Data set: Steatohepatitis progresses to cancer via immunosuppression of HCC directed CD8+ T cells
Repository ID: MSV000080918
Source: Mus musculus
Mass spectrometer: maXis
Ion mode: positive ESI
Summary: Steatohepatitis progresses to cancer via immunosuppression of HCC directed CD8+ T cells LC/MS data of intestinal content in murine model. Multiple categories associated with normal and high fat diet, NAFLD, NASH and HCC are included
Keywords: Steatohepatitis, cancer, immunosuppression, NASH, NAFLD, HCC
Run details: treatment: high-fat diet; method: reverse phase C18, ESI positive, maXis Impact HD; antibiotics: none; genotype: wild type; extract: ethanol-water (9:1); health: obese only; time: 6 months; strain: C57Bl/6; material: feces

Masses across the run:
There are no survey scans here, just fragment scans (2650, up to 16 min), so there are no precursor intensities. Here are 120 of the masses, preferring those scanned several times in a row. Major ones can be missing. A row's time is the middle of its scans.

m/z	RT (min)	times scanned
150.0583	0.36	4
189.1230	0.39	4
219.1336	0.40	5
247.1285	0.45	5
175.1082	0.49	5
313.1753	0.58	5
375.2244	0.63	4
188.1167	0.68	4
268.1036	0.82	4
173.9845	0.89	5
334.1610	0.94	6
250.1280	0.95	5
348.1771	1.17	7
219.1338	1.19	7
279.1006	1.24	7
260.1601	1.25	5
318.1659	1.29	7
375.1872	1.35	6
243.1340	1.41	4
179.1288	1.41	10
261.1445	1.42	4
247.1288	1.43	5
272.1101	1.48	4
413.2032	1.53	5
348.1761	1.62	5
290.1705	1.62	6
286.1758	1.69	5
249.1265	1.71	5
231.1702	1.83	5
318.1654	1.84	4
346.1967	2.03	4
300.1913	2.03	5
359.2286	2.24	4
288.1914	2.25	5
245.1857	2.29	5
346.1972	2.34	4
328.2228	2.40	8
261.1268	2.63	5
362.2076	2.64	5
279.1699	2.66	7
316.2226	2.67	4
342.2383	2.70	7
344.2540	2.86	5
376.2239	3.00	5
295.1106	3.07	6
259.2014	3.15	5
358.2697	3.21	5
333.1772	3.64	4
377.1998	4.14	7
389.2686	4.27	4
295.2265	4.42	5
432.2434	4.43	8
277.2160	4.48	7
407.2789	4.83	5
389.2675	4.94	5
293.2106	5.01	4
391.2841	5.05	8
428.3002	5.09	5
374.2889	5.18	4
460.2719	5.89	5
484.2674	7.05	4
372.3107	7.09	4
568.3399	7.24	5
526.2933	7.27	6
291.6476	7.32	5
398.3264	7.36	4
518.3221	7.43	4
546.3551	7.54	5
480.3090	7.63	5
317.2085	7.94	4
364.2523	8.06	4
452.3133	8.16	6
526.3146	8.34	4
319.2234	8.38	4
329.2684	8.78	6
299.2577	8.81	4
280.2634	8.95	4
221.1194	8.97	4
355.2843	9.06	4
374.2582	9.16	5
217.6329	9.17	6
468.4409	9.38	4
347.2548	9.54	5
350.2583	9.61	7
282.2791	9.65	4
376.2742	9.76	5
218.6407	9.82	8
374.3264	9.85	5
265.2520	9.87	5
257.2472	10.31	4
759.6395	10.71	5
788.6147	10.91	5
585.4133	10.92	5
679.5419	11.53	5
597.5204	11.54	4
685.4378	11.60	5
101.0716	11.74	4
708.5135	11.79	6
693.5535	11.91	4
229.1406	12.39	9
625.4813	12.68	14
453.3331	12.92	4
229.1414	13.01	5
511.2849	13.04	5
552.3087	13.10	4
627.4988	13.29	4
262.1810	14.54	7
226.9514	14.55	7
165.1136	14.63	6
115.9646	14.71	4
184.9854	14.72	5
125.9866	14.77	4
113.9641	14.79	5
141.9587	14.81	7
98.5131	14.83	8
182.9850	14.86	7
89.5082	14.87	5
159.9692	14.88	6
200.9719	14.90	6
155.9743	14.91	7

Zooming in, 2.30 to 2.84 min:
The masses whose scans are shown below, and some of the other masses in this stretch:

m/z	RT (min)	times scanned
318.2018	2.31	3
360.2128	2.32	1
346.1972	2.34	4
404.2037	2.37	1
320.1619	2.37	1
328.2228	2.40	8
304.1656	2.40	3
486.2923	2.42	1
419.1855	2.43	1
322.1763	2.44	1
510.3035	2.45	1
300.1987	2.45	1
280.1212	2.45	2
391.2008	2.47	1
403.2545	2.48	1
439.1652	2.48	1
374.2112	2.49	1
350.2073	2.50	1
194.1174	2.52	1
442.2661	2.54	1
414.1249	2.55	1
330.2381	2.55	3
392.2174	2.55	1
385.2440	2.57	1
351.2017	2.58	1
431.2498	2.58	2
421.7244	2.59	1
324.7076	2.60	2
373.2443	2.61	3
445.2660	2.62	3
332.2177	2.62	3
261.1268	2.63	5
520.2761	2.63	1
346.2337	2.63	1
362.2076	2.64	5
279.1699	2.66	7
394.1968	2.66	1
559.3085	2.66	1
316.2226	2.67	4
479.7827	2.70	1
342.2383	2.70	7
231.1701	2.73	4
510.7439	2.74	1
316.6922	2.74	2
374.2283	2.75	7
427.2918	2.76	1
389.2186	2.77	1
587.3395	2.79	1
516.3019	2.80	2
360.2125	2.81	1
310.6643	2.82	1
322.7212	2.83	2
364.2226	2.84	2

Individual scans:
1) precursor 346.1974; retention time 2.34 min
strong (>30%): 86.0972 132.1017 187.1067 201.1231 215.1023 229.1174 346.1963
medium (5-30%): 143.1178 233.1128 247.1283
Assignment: C15H28N3O6+; most likely C15H27N3O6 as [M+H]+. No structure assigned. Confidence 0.98.
Peak formulas, by exact mass:
- 86.0972: C5H12N+
- 132.1017: C6H14NO2+
- 143.1178: C7H15N2O+
- 201.1231: C9H17N2O3+
- 215.1023: C9H15N2O4+
- 229.1174: C10H17N2O4+
- 233.1128: C9H17N2O5+
- 247.1283: C10H19N2O5+
- 346.1963: precursor

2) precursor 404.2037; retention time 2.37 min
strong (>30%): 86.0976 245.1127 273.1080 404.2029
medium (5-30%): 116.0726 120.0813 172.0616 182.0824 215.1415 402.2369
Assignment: Low-mass fragments fit 120.0813 C8H10N+. Possible markers: 120.0813 (phenylalanine immonium).

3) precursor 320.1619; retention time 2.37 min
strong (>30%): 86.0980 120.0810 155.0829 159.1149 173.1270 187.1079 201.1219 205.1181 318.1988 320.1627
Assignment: Ion formula C16H22N3O4+; adduct and structure open. A better scan would help confirm this.

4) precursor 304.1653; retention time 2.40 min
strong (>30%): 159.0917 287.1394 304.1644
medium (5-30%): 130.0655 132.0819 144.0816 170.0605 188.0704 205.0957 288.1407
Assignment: [M+H]+ of C16H21N3O3; a weak lead is tryptophylvaline, CC(C)C(NC(=O)C(N)Cc1c[nH]c2ccccc12)C(=O)O or something close to it. Confidence 0.56.
Peak formulas, by exact mass:
- 130.0655: C9H8N+
- 132.0819: C9H10N+
- 144.0816: C10H10N+
- 159.0917: C10H11N2+
- 170.0605: C11H8NO+
- 188.0704: C11H10NO2+
- 287.1394: C16H19N2O3+
- 304.1644: precursor

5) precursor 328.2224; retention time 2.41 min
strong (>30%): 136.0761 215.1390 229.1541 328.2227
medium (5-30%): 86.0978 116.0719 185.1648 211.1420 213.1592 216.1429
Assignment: [M+H]+ of C16H29N3O4; a weak lead is Ile-Pro-Val, CCC(C)C(N)C(=O)N1CCCC1C(=O)NC(C(=O)O)C(C)C or something close to it. Confidence 0.51.
Structure candidates for C16H29N3O4 [M+H]+, most likely first:
- Ile-Pro-Val, CCC(C)C(N)C(=O)N1CCCC1C(=O)NC(C(=O)O)C(C)C, p=14%
- Leu-Pro-Val, CC(C)CC(N)C(=O)N1CCCC1C(=O)NC(C(=O)O)C(C)C, p=6%
- Leu-Val-Pro, CC(C)CC(N)C(=O)NC(C(=O)N1CCCC1C(=O)O)C(C)C, p=3%
- not listed, p=77%
Peak formulas, by exact mass:
- 136.0761: C8H10NO+
- 185.1648: C10H21N2O+
- 213.1592: C11H21N2O2+
- 215.1390: C10H19N2O3+
- 229.1541: C11H21N2O3+
- 328.2227: precursor

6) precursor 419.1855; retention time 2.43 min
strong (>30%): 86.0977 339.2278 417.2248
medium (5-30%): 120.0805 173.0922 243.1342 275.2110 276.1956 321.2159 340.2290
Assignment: Low-mass fragments fit 173.0922 C7H13N2O3+, 120.0805 C8H10N+. Possible markers: 120.0805 (phenylalanine immonium).

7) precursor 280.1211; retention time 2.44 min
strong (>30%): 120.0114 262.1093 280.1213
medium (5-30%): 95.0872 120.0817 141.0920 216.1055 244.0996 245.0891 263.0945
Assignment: C11H22NO5S+; most likely C11H21NO5S as [M+H]+. No structure assigned. Confidence 0.95.
Structure candidates for C11H21NO5S [M+H]+, most likely first:
- CCCCCC(O)C(SCC(N)C(=O)O)C(=O)O (in silico), p=15%
- not listed, p=85%
Peak formulas, by exact mass:
- 120.0114: C3H6NO2S+
- 120.0817: C8H10N+
- 141.0920: C8H13O2+
- 216.1055: C10H18NO2S+
- 244.0996: C11H18NO3S+
- 263.0945: C11H19O5S+
- 280.1213: precursor

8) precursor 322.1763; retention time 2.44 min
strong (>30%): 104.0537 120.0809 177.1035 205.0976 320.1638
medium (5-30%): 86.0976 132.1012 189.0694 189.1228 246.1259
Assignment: Ion formula probably C16H24N3O4+. A better scan would help confirm this.

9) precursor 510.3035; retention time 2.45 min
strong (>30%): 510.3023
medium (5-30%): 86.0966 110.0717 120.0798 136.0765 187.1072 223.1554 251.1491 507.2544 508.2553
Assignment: C23H40N7O6+; most likely C23H39N7O6 as [M+H]+. No structure assigned. A better scan would help confirm this. Confidence 0.70.
Peak formulas, by exact mass:
- 86.0966: C5H12N+
- 110.0717: C5H8N3+
- 136.0765: C8H10NO+
- 187.1072: C8H15N2O3+
- 251.1491: C11H23O6+
- 510.3023: precursor

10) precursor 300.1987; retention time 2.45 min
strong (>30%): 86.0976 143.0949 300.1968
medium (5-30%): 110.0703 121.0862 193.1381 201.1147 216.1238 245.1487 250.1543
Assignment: No confident match or formula.

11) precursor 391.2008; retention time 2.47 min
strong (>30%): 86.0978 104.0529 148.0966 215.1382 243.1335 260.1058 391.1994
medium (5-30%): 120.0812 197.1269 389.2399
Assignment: C16H31N4O5S+; most likely C16H30N4O5S as [M+H]+. No structure assigned. Confidence 0.84.
Structure candidates for C16H30N4O5S [M+H]+, most likely first:
- Met-Gln-Leu, CSCCC(N)C(=O)NC(CCC(N)=O)C(=O)NC(CC(C)C)C(=O)O, p=6%
- Met-Gln-Ile, CCC(C)C(NC(=O)C(CCC(N)=O)NC(=O)C(N)CCSC)C(=O)O, p=5%
- not listed, p=89%
Peak formulas, by exact mass:
- 104.0529: C4H10NS+
- 120.0812: C8H10N+
- 148.0966: C6H14NO3+
- 243.1335: C11H19N2O4+
- 260.1058: C10H18N3O3S+
- 391.1994: precursor

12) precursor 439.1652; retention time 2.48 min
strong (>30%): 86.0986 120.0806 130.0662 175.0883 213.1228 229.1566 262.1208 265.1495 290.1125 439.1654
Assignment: Ion formula probably C19H27N4O6S+. A better scan would help confirm this. Confidence 0.70.
Peak formulas, by exact mass:
- 120.0806: C8H10N+
- 130.0662: C9H8N+
- 213.1228: C10H17N2O3+
- 229.1566: C14H19N3+•
- 265.1495: C13H21N4S+
- 290.1125: C14H16N3O4+
- 439.1654: precursor

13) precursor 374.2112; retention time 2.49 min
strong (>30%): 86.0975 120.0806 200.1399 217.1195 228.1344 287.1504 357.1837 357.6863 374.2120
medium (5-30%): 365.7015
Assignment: Low-mass fragments fit 120.0806 C8H10N+. Possible markers: 120.0806 (phenylalanine immonium).

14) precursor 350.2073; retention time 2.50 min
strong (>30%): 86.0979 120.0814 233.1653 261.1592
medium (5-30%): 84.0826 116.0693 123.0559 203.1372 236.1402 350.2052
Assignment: [M+H]+ of C18H27N3O4; a weak lead is Leu-Ala-Phe, CC(C)CC(N)C(=O)NC(C)C(=O)NC(Cc1ccccc1)C(=O)O or something close to it. Confidence 0.51.
Peak formulas, by exact mass:
- 120.0814: C8H10N+
- 123.0559: C6H7N2O+
- 233.1653: C14H21N2O+
- 236.1402: C12H18N3O2+
- 261.1592: C15H21N2O2+
- 350.2052: precursor

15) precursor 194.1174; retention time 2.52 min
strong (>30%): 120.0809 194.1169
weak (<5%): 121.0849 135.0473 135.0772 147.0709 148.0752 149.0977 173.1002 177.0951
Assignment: C11H16NO2+; most likely C11H15NO2 as [M+H]+. No structure assigned. A better scan would help confirm this. Confidence 0.83.
Peak formulas, by exact mass:
- 120.0809: C8H10N+
- 194.1169: precursor

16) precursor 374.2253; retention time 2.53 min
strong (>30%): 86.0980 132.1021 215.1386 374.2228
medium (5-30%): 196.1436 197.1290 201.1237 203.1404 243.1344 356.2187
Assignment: Low-mass fragments fit 132.1021 C6H14NO2+.

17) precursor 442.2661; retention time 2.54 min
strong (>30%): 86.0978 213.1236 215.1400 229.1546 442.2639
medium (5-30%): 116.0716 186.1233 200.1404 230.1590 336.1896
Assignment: Ion formula C20H36N5O6+; adduct and structure open. A better scan would help confirm this. Confidence 0.91.
Peak formulas, by exact mass:
- 116.0716: C5H10NO2+
- 186.1233: C8H16N3O2+
- 200.1404: C9H18N3O2+
- 213.1236: C10H17N2O3+
- 215.1400: C10H19N2O3+
- 229.1546: C11H21N2O3+
- 336.1896: C12H26N5O6+
- 442.2639: precursor

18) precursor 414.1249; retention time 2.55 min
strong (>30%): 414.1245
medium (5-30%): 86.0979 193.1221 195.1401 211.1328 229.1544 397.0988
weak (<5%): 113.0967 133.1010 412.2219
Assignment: Precursor loses NH3 to 397.0988. Low-mass fragments fit 133.1010 C10H13+, 113.0967 C7H13O+.

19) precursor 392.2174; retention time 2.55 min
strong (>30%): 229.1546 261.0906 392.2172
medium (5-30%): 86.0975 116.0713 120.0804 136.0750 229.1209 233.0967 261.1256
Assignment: C20H30N3O5+; most likely C20H29N3O5 as [M+H]+. No structure assigned. Confidence 0.75.
Structure candidates for C20H29N3O5 [M+H]+, most likely first:
- Tyr-Pro-Ile, CCC(C)C(NC(=O)C1CCCN1C(=O)C(N)Cc1ccc(O)cc1)C(=O)O, p=8%
- Tyr-Pro-Leu, CC(C)CC(NC(=O)C1CCCN1C(=O)C(N)Cc1ccc(O)cc1)C(=O)O, p=7%
- not listed, p=85%
Peak formulas, by exact mass:
- 86.0975: C5H12N+
- 116.0713: C5H10NO2+
- 120.0804: C8H10N+
- 136.0750: C8H10NO+
- 229.1209: C13H15N3O+•
- 229.1546: C11H21N2O3+
- 233.0967: C17H13O+
- 261.1256: C17H15N3+•
- 392.2172: precursor

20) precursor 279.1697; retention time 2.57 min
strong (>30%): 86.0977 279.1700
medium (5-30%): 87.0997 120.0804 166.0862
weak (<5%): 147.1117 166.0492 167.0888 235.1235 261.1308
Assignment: Ion formula C15H23N2O3+; adduct and structure open. A better scan would help confirm this.

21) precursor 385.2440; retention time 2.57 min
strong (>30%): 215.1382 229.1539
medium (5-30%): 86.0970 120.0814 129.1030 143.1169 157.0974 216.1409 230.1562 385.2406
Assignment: C18H33N4O5+; most likely C18H32N4O5 as [M+H]+. No structure assigned. Confidence 0.91.
Peak formulas, by exact mass:
- 86.0970: C5H12N+
- 120.0814: C8H10N+
- 129.1030: C6H13N2O+
- 157.0974: C7H13N2O2+
- 215.1382: C10H19N2O3+
- 229.1539: C11H21N2O3+
- 385.2406: precursor

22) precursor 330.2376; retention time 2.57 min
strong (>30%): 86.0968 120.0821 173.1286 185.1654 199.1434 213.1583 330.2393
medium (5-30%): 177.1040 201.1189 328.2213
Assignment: Ion formula C16H32N3O4+; adduct and structure open. A better scan would help confirm this.

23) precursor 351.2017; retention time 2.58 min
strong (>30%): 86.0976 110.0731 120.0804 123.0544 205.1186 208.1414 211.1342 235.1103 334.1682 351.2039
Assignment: Ion formula probably C17H27N4O4+. A better scan would help confirm this.

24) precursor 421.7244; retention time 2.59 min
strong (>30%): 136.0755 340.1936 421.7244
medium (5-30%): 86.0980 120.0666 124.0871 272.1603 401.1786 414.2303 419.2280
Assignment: Low-mass fragments fit 124.0871 C6H10N3+.

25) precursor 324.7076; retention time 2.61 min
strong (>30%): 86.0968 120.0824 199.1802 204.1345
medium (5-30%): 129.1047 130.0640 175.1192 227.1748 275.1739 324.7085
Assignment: Low-mass fragments fit 86.0968 C5H12N+. Possible markers: 86.0968 (leucine or isoleucine immonium).

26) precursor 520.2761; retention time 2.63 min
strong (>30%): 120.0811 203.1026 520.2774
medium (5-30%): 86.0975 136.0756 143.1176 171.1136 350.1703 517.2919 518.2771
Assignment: Low-mass fragments fit 120.0811 C8H10N+. Possible markers: 120.0811 (phenylalanine immonium).

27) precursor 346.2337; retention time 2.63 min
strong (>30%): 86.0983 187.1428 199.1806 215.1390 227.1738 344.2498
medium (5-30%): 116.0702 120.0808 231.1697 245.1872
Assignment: Ion formula C16H32N3O5+; adduct and structure open. A better scan would help confirm this.

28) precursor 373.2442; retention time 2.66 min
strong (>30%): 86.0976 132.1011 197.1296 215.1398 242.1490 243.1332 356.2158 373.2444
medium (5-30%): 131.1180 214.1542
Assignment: [M+H]+ of C17H32N4O5; a weak lead is Gln-Leu-Ile, CCC(C)C(NC(=O)C(CC(C)C)NC(=O)C(N)CCC(N)=O)C(=O)O or something close to it. Confidence 0.51.
Peak formulas, by exact mass:
- 131.1180: C6H15N2O+
- 197.1296: C10H17N2O2+
- 215.1398: C10H19N2O3+
- 242.1490: C11H20N3O3+
- 243.1332: C11H19N2O4+
- 373.2444: precursor

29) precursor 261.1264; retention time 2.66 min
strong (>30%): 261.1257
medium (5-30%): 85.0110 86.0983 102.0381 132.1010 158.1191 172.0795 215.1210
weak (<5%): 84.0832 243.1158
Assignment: C11H21N2O3S+; most likely C11H20N2O3S as [M+H]+. No structure assigned. Confidence 0.77. Likely class: Carboxylic acids and derivatives. A better scan would help confirm this.
Peak formulas, by exact mass:
- 85.0110: C4H5S+
- 102.0381: C4H8NS+
- 172.0795: C8H14NOS+
- 215.1210: C10H19N2OS+
- 243.1158: C11H19N2O2S+
- 261.1257: precursor

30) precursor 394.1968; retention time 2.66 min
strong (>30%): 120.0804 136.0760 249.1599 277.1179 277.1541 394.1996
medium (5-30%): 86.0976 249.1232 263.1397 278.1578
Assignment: C19H28N3O6+; most likely C19H27N3O6 as [M+H]+. No structure assigned. Confidence 0.96.
Peak formulas, by exact mass:
- 120.0804: C8H10N+
- 136.0760: C8H10NO+
- 249.1232: C13H17N2O3+
- 249.1599: C14H21N2O2+
- 263.1397: C14H19N2O3+
- 277.1179: C14H17N2O4+
- 277.1541: C15H21N2O3+
- 394.1996: precursor

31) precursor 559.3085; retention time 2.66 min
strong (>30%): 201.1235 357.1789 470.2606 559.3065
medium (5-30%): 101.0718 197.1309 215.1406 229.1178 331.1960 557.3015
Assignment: C24H43N6O9+; most likely C24H42N6O9 as [M+H]+. No structure assigned. Confidence 0.78.
Peak formulas, by exact mass:
- 101.0718: C4H9N2O+
- 201.1235: C9H17N2O3+
- 229.1178: C10H17N2O4+
- 470.2606: C21H36N5O7+
- 559.3065: precursor

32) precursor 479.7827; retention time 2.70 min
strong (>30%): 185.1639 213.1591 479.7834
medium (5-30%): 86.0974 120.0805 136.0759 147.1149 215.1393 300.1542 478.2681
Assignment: Low-mass fragments fit 136.0759 C8H10NO+, 120.0805 C8H10N+. Possible markers: 136.0759 (tyrosine immonium), 120.0805 (phenylalanine immonium).

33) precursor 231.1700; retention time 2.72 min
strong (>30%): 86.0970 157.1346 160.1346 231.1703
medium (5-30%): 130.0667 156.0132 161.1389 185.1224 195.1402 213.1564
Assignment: Ion formula C11H23N2O3+; adduct and structure open. A better scan would help confirm this.

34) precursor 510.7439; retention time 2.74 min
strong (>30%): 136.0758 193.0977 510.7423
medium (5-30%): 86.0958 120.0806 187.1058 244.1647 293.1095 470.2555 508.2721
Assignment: Low-mass fragments fit 120.0806 C8H10N+, 86.0958 C5H12N+. Possible markers: 120.0806 (phenylalanine immonium), 86.0958 (leucine or isoleucine immonium).

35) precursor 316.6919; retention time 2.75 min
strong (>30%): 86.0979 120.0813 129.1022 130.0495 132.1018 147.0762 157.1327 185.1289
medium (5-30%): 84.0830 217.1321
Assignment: No annotation.

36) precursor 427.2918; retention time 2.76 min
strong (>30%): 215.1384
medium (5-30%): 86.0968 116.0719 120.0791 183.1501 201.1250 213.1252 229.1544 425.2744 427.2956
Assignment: C21H39N4O5+; most likely C21H38N4O5 as [M+H]+. No structure assigned. Confidence 0.95.
Structure candidates for C21H38N4O5 [M+H]+, most likely first:
- CC(C)CC(NC(=O)C(N)C(C)C)C(=O)N1CCCC1C(=O)NC(C(=O)O)C(C)C, p=8%
- CCC(C)C(NC(=O)C(N)C(C)C)C(=O)N1CCCC1C(=O)NC(C(=O)O)C(C)C (in silico), p=5%
- CC(C)CC(N)C(=O)NC(C(=O)N1CCCC1C(=O)NC(C(=O)O)C(C)C)C(C)C (in silico), p=4%
- CCC(C)C(N)C(=O)NC(C(=O)N1CCCC1C(=O)NC(C(=O)O)C(C)C)C(C)C (in silico), p=3%
- not listed, p=80%
Peak formulas, by exact mass:
- 86.0968: C5H12N+
- 183.1501: C10H19N2O+
- 215.1384: C10H19N2O3+
- 229.1544: C11H21N2O3+
- 427.2956: precursor

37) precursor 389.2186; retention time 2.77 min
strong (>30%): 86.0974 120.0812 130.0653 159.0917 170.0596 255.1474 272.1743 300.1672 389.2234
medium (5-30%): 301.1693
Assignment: Low-mass fragments fit 159.0917 C10H11N2+, 130.0653 C9H8N+, 120.0812 C8H10N+. Possible markers: 159.0917 (tryptophan immonium), 130.0653 (indole methylene), 120.0812 (phenylalanine immonium).

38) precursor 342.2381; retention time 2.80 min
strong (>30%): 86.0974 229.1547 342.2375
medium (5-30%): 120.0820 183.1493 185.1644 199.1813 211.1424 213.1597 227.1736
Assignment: Likely diprotin A, CCC(C)C(N)C(=O)N1CCCC1C(=O)NC(C(=O)O)C(C)CC or a close isomer (C17H31N3O4, [M+H]+). A better scan would help confirm this. Confidence 0.87.
Structure candidates for C17H31N3O4 [M+H]+, most likely first:
- diprotin A, CCC(C)C(N)C(=O)N1CCCC1C(=O)NC(C(=O)O)C(C)CC, p=29%
- Leu-Pro-Ile, CCC(C)C(NC(=O)C1CCCN1C(=O)C(N)CC(C)C)C(=O)O, p=6%
- Ile-Pro-Leu, CCC(C)C(N)C(=O)N1CCCC1C(=O)NC(CC(C)C)C(=O)O, p=3%
- Leu-Pro-Leu, CC(C)CC(N)C(=O)N1CCCC1C(=O)NC(CC(C)C)C(=O)O, p=3%
- not listed, p=59%
Peak formulas, by exact mass:
- 86.0974: C5H12N+
- 183.1493: C10H19N2O+
- 185.1644: C10H21N2O+
- 199.1813: C11H23N2O+
- 213.1597: C11H21N2O2+
- 229.1547: C11H21N2O3+
- 342.2375: precursor

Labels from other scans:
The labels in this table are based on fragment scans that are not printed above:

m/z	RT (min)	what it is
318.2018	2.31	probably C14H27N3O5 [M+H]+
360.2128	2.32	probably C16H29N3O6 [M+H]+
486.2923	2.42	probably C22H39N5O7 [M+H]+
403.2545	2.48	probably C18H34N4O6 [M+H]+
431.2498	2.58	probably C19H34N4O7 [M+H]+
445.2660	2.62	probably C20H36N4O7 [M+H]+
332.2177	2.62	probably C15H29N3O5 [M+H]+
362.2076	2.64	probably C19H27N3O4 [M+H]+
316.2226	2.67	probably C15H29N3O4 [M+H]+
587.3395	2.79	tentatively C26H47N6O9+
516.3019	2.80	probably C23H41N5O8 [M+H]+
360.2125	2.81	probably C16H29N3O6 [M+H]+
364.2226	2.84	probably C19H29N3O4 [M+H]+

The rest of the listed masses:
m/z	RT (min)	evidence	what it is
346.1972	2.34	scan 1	probably C15H27N3O6 [M+H]+
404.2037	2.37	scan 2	unknown
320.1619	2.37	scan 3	probably C16H22N3O4+
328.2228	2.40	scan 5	tentatively Ile-Pro-Val or an isomer, C16H29N3O4 [M+H]+
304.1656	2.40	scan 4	tentatively tryptophylvaline or an isomer, C16H21N3O3 [M+H]+
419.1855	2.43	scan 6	unknown
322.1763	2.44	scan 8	tentatively C16H24N3O4+
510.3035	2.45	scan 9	probably C23H39N7O6 [M+H]+
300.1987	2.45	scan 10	unknown
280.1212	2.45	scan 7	probably C11H21NO5S [M+H]+
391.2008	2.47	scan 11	probably C16H30N4O5S [M+H]+
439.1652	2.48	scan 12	tentatively C19H27N4O6S+
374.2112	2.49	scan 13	unknown
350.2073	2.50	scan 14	tentatively Leu-Ala-Phe or an isomer, C18H27N3O4 [M+H]+
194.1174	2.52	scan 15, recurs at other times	probably C11H15NO2 [M+H]+ (perhaps background, or a peak's tail)
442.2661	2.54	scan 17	probably C20H36N5O6+
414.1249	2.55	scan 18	unknown
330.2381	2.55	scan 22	probably C16H32N3O4+
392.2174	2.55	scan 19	probably C20H29N3O5 [M+H]+
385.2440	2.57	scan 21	probably C18H32N4O5 [M+H]+
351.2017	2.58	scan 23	tentatively C17H27N4O4+
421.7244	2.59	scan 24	unknown
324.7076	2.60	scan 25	unknown
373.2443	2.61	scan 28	tentatively Gln-Leu-Ile or an isomer, C17H32N4O5 [M+H]+
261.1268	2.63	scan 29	probably C11H20N2O3S [M+H]+
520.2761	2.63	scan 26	unknown
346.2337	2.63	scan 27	probably C16H32N3O5+
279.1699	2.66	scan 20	probably C15H23N2O3+
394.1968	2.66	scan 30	probably C19H27N3O6 [M+H]+
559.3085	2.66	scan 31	probably C24H42N6O9 [M+H]+
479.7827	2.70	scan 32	unknown
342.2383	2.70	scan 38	likely diprotin A or an isomer, C17H31N3O4 [M+H]+
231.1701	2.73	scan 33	probably C11H23N2O3+
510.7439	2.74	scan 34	unknown
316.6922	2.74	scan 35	unknown
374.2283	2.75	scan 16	unknown
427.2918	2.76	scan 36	probably C21H38N4O5 [M+H]+
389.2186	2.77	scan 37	unknown
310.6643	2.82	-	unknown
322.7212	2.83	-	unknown